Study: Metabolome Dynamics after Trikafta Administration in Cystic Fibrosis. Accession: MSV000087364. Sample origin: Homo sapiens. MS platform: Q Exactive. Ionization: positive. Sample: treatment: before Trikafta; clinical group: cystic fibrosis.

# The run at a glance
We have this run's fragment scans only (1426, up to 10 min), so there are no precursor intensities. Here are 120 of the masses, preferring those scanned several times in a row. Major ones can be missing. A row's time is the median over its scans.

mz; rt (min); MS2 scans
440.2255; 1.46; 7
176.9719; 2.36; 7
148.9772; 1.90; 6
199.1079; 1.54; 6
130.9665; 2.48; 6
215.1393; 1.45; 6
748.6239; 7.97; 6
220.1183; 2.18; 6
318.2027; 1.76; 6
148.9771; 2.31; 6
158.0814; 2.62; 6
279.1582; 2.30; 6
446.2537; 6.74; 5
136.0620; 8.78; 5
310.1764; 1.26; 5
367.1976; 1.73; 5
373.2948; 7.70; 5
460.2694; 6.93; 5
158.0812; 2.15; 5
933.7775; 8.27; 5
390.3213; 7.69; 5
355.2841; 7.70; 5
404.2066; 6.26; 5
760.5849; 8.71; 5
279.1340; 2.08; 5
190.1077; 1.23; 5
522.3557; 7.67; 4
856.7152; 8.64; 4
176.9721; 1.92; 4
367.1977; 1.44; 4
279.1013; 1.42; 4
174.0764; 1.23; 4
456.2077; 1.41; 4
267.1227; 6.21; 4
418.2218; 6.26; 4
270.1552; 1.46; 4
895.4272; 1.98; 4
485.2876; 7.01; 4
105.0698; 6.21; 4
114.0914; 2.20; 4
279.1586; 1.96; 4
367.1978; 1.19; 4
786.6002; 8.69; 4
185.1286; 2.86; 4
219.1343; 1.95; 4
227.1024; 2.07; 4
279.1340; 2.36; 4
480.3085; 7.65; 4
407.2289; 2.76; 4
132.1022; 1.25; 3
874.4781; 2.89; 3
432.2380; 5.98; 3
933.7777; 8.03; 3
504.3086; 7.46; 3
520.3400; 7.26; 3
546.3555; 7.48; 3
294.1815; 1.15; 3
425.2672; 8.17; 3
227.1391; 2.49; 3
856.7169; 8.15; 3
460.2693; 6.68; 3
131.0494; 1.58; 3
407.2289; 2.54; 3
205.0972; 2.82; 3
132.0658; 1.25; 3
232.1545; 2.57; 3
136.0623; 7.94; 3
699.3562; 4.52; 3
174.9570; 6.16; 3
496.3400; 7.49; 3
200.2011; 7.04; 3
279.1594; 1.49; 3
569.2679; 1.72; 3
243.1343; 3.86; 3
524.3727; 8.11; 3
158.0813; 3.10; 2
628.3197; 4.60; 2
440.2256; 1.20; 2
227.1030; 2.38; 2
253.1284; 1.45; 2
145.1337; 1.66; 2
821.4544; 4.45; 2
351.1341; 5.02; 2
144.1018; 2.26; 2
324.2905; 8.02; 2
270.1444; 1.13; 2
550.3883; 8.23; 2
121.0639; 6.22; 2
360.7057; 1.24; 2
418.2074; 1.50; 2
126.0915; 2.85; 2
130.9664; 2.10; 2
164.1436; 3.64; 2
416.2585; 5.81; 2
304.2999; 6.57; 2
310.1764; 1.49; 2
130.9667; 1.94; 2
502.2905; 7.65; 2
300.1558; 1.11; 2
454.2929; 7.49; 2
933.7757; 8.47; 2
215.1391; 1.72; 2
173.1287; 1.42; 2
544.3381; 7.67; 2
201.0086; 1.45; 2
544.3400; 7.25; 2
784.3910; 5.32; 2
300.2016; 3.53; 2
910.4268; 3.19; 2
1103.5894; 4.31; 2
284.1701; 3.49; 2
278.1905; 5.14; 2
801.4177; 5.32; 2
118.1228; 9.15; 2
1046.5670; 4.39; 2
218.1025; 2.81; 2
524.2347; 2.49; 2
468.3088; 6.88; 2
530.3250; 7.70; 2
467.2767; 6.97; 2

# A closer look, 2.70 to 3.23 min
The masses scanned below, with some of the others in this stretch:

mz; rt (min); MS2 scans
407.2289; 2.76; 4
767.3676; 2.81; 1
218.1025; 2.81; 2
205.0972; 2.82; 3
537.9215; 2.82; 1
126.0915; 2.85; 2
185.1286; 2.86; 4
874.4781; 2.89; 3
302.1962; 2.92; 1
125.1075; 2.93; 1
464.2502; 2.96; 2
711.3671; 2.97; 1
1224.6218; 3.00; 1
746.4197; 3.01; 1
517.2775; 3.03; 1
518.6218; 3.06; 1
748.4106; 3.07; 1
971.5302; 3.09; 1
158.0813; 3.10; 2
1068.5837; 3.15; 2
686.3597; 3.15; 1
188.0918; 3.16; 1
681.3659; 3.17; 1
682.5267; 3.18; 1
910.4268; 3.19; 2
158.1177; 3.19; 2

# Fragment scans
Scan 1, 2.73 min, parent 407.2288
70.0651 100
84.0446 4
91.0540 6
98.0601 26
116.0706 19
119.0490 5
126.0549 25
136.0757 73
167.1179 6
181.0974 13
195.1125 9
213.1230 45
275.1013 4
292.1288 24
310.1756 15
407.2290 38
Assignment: Likely formula C20H30N4O5 ([M+H]+, ion C20H31N4O5+). Estimated probability 0.99.
Structure candidates for C20H30N4O5 [M+H]+, most likely first: O=C(O)C1CCCN1C(=O)C1CCCN1C(=O)C1CCCN1C(=O)C1CCCN1 (in silico) 19%; O=C(OC(=O)C1CCCN1C(=O)C1CCCN1)C1CCCN1C(=O)C1CCCN1 6%; not listed 75%
Peaks: 70.0651 C4H8N+; 91.0540 C7H7+; 98.0601 C5H8NO+; 116.0706 C5H10NO2+; 119.0490 C8H7O+; 126.0549 C6H8NO2+; 136.0757 C8H10NO+; 167.1179 C9H15N2O+; 181.0974 C9H13N2O2+; 195.1125 C10H15N2O2+; 213.1230 C10H17N2O3+; 275.1013 C14H15N2O4+; 292.1288 C14H18N3O4+; 310.1756 C15H24N3O4+; 407.2290 C20H31N4O5+ precursor

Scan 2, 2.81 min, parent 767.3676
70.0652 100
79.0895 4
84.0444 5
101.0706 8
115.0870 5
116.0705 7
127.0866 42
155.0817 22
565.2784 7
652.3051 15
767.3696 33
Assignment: Low-mass fragments fit 155.0817 C7H11N2O2+, 127.0866 C6H11N2O+, 116.0705 C5H10NO2+, 115.0870 C5H11N2O+, 101.0706 C4H9N2O+, 84.0444 C4H6NO+, 70.0652 C4H8N+. Commonly read as 70.0652 (proline immonium), though other structures fit.

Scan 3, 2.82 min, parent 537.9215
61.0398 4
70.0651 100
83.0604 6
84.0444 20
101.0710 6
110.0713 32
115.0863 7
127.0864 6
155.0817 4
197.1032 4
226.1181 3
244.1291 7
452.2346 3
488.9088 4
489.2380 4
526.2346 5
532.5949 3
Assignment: Low-mass fragments fit 127.0864 C6H11N2O+, 115.0863 C5H11N2O+, 110.0713 C5H8N3+, 101.0710 C4H9N2O+, 84.0444 C4H6NO+, 83.0604 C4H7N2+, 70.0651 C4H8N+. Commonly read as 110.0713 (histidine immonium), 84.0444 (glutamate or glutamine fragment), 70.0651 (proline immonium), though other structures fit.

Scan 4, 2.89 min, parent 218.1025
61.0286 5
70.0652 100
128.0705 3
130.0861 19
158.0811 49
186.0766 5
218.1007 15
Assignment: Likely formula C9H15NO5 ([M+H]+, ion C9H16NO5+). Estimated probability 0.99. Likely class: Carboxylic acids and derivatives.
Structure candidates for C9H15NO5 [M+H]+, most likely first: COC(=O)C1CCCN1C(=O)C(O)CO (in silico) 13%; not listed 87%
Peaks: 61.0286 C2H5O2+; 70.0652 C4H8N+; 130.0861 C6H12NO2+; 158.0811 C7H12NO3+; 186.0766 C8H12NO4+; 218.1007 C9H16NO5+ precursor

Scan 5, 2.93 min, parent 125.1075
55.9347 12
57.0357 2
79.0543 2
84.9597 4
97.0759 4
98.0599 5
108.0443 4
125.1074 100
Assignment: Composition C7H13N2+; not identified further. May be an in-source fragment.

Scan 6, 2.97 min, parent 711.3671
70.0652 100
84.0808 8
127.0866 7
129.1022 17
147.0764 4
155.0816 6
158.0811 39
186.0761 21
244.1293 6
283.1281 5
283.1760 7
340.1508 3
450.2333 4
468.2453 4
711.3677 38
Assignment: Low-mass fragments fit 158.0811 C7H12NO3+, 155.0816 C7H11N2O2+, 129.1022 C6H13N2O+, 127.0866 C6H11N2O+, 84.0808 C5H10N+, 70.0652 C4H8N+. Commonly read as 70.0652 (proline immonium), though other structures fit.

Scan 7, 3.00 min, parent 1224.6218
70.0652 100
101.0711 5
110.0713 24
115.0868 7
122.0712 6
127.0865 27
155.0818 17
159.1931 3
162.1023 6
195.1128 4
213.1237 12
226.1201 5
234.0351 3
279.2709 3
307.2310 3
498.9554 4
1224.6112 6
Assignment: Low-mass fragments fit 162.1023 C9H12N3+, 155.0818 C7H11N2O2+, 127.0865 C6H11N2O+, 122.0712 C6H8N3+, 115.0868 C5H11N2O+, 110.0713 C5H8N3+, 70.0652 C4H8N+. Commonly read as 110.0713 (histidine immonium), 70.0652 (proline immonium), though other structures fit.

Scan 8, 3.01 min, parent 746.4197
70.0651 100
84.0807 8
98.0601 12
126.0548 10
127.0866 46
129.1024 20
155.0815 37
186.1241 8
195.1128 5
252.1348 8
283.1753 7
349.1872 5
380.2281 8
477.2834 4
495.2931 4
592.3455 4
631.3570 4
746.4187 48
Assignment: Likely formula C35H55N9O9 ([M+H]+, ion C35H56N9O9+). Estimated probability 0.98. Likely class: Polypeptides.
Structure candidates for C35H55N9O9 [M+H]+, most likely first: NCCCCC(NC(=O)CNC(=O)C1CCCN1C(=O)C1CCCN1C(=O)C1CCCN1C(=O)C1CCCN1C(=O)CN)C(=O)N1CCCC1C(=O)O (in silico) 15%; not listed 85%
Peaks: 70.0651 C4H8N+; 84.0807 C5H10N+; 98.0601 C5H8NO+; 126.0548 C6H8NO2+; 127.0866 C6H11N2O+; 129.1024 C6H13N2O+; 155.0815 C7H11N2O2+; 186.1241 C8H16N3O2+; 195.1128 C10H15N2O2+; 252.1348 C12H18N3O3+; 746.4187 C35H56N9O9+ precursor

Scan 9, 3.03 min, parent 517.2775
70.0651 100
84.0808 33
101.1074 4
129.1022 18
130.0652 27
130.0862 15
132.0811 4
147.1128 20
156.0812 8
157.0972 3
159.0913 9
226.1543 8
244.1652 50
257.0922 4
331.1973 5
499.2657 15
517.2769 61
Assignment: Likely formula C25H36N6O6 ([M+H]+, ion C25H37N6O6+). Estimated probability 0.98. Likely class: Polypeptides.
Structure candidates for C25H36N6O6 [M+H]+, most likely first: NCCCCC(NC(=O)C1CCCN1C(=O)C(CO)NC(=O)C(N)Cc1c[nH]c2ccccc12)C(=O)O (in silico) 20%; not listed 80%
Peaks: 70.0651 C4H8N+; 84.0808 C5H10N+; 101.1074 C5H13N2+; 129.1022 C6H13N2O+; 130.0652 C9H8N+; 130.0862 C6H12NO2+; 132.0811 C9H10N+; 147.1128 C6H15N2O2+; 156.0812 C11H10N+; 159.0913 C10H11N2+; 226.1543 C11H20N3O2+; 244.1652 C11H22N3O3+; 331.1973 C14H27N4O5+; 499.2657 C25H35N6O5+; 517.2769 C25H37N6O6+ precursor

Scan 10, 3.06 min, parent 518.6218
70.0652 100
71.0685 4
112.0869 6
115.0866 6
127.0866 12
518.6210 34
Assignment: Low-mass fragments fit 127.0866 C6H11N2O+, 115.0866 C5H11N2O+, 112.0869 C5H10N3+, 70.0652 C4H8N+. Commonly read as 70.0652 (proline immonium), though other structures fit.

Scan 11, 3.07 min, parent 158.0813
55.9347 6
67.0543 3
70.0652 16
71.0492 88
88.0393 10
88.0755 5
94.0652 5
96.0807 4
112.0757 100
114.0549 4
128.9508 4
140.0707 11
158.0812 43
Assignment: Likely formula C7H11NO3 ([M+H]+, ion C7H12NO3+). Estimated probability 0.81.
Peaks: 70.0652 C4H8N+; 71.0492 C4H7O+; 88.0393 C3H6NO2+; 88.0755 C4H10NO+; 94.0652 C6H8N+; 96.0807 C6H10N+; 112.0757 C6H10NO+; 140.0707 C7H10NO2+; 158.0812 C7H12NO3+ precursor

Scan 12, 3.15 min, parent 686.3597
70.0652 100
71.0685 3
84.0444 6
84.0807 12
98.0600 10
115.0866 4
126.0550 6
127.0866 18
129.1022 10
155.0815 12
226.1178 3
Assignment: Tentative formulas, best first: C43H48N3O5+, score 0.10. Low-mass fragments fit 155.0815 C7H11N2O2+, 129.1022 C6H13N2O+, 127.0866 C6H11N2O+, 126.0550 C6H8NO2+, 98.0600 C5H8NO+, 84.0807 C5H10N+, 84.0444 C4H6NO+, 70.0652 C4H8N+. Commonly read as 70.0652 (proline immonium), though other structures fit.

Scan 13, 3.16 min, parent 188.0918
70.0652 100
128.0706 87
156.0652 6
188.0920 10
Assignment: Composition C8H14NO4+; not identified further. Estimated probability 1.00. Likely class: Carboxylic acids and derivatives.
Peaks: 70.0652 C4H8N+; 128.0706 C6H10NO2+; 156.0652 C7H10NO3+; 188.0920 C8H14NO4+ precursor

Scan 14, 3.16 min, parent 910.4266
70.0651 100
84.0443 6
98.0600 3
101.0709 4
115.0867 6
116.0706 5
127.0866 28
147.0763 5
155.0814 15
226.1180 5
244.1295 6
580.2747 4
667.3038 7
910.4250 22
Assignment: Low-mass fragments fit 155.0814 C7H11N2O2+, 127.0866 C6H11N2O+, 115.0867 C5H11N2O+, 84.0443 C4H6NO+, 70.0651 C4H8N+. Commonly read as 70.0651 (proline immonium), though other structures fit.

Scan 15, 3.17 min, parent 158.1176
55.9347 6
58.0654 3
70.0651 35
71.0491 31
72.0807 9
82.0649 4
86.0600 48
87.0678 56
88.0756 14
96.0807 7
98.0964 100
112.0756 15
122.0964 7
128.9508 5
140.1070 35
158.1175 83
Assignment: Likely formula C8H15NO2 ([M+H]+, ion C8H16NO2+). Estimated probability 0.75.
Peaks: 70.0651 C4H8N+; 71.0491 C4H7O+; 72.0807 C4H10N+; 86.0600 C4H8NO+; 88.0756 C4H10NO+; 96.0807 C6H10N+; 98.0964 C6H12N+; 112.0756 C6H10NO+; 122.0964 C8H12N+; 140.1070 C8H14NO+; 158.1175 C8H16NO2+ precursor

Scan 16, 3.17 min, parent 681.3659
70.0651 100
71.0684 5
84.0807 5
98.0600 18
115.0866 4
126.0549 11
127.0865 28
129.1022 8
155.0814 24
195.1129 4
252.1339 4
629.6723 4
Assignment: Low-mass fragments fit 155.0814 C7H11N2O2+, 129.1022 C6H13N2O+, 127.0865 C6H11N2O+, 126.0549 C6H8NO2+, 98.0600 C5H8NO+, 70.0651 C4H8N+. Commonly read as 70.0651 (proline immonium), though other structures fit.

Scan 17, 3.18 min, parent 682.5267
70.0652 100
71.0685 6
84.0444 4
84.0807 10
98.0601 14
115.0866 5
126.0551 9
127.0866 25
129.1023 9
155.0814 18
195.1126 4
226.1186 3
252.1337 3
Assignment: Best ion formula, uncertain: C40H68N5O4+. Estimated probability 0.52.
Peaks: 70.0652 C4H8N+; 84.0807 C5H10N+; 98.0601 C5H8NO+; 115.0866 C5H11N2O+; 126.0551 C6H8NO2+; 127.0866 C6H11N2O+; 129.1023 C6H13N2O+; 155.0814 C7H11N2O2+

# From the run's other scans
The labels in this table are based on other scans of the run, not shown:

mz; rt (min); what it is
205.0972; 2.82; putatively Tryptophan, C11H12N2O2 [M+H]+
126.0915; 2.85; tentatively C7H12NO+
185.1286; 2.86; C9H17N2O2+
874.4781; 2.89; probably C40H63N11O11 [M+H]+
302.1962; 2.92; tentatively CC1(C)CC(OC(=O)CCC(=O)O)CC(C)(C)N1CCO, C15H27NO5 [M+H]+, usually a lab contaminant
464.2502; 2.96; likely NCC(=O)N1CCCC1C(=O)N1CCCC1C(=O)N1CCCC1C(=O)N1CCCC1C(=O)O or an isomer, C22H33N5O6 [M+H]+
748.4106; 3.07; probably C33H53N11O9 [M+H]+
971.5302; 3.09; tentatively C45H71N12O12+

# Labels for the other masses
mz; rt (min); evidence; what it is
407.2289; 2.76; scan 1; probably C20H30N4O5 [M+H]+
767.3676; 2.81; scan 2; unlabelled
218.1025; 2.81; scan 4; probably C9H15NO5 [M+H]+
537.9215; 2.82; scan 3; unlabelled
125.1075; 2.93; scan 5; probably C7H13N2+
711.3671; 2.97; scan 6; unlabelled
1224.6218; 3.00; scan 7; unlabelled
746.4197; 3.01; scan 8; probably C35H55N9O9 [M+H]+
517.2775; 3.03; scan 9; probably C25H36N6O6 [M+H]+
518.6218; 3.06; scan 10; unlabelled
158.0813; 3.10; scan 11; probably C7H11NO3 [M+H]+
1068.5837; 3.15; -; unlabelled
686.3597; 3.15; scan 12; unlabelled
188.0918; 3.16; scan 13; C8H14NO4+
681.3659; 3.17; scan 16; unlabelled
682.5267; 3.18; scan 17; tentatively C40H68N5O4+
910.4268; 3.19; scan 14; unlabelled
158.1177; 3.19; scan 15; probably C8H15NO2 [M+H]+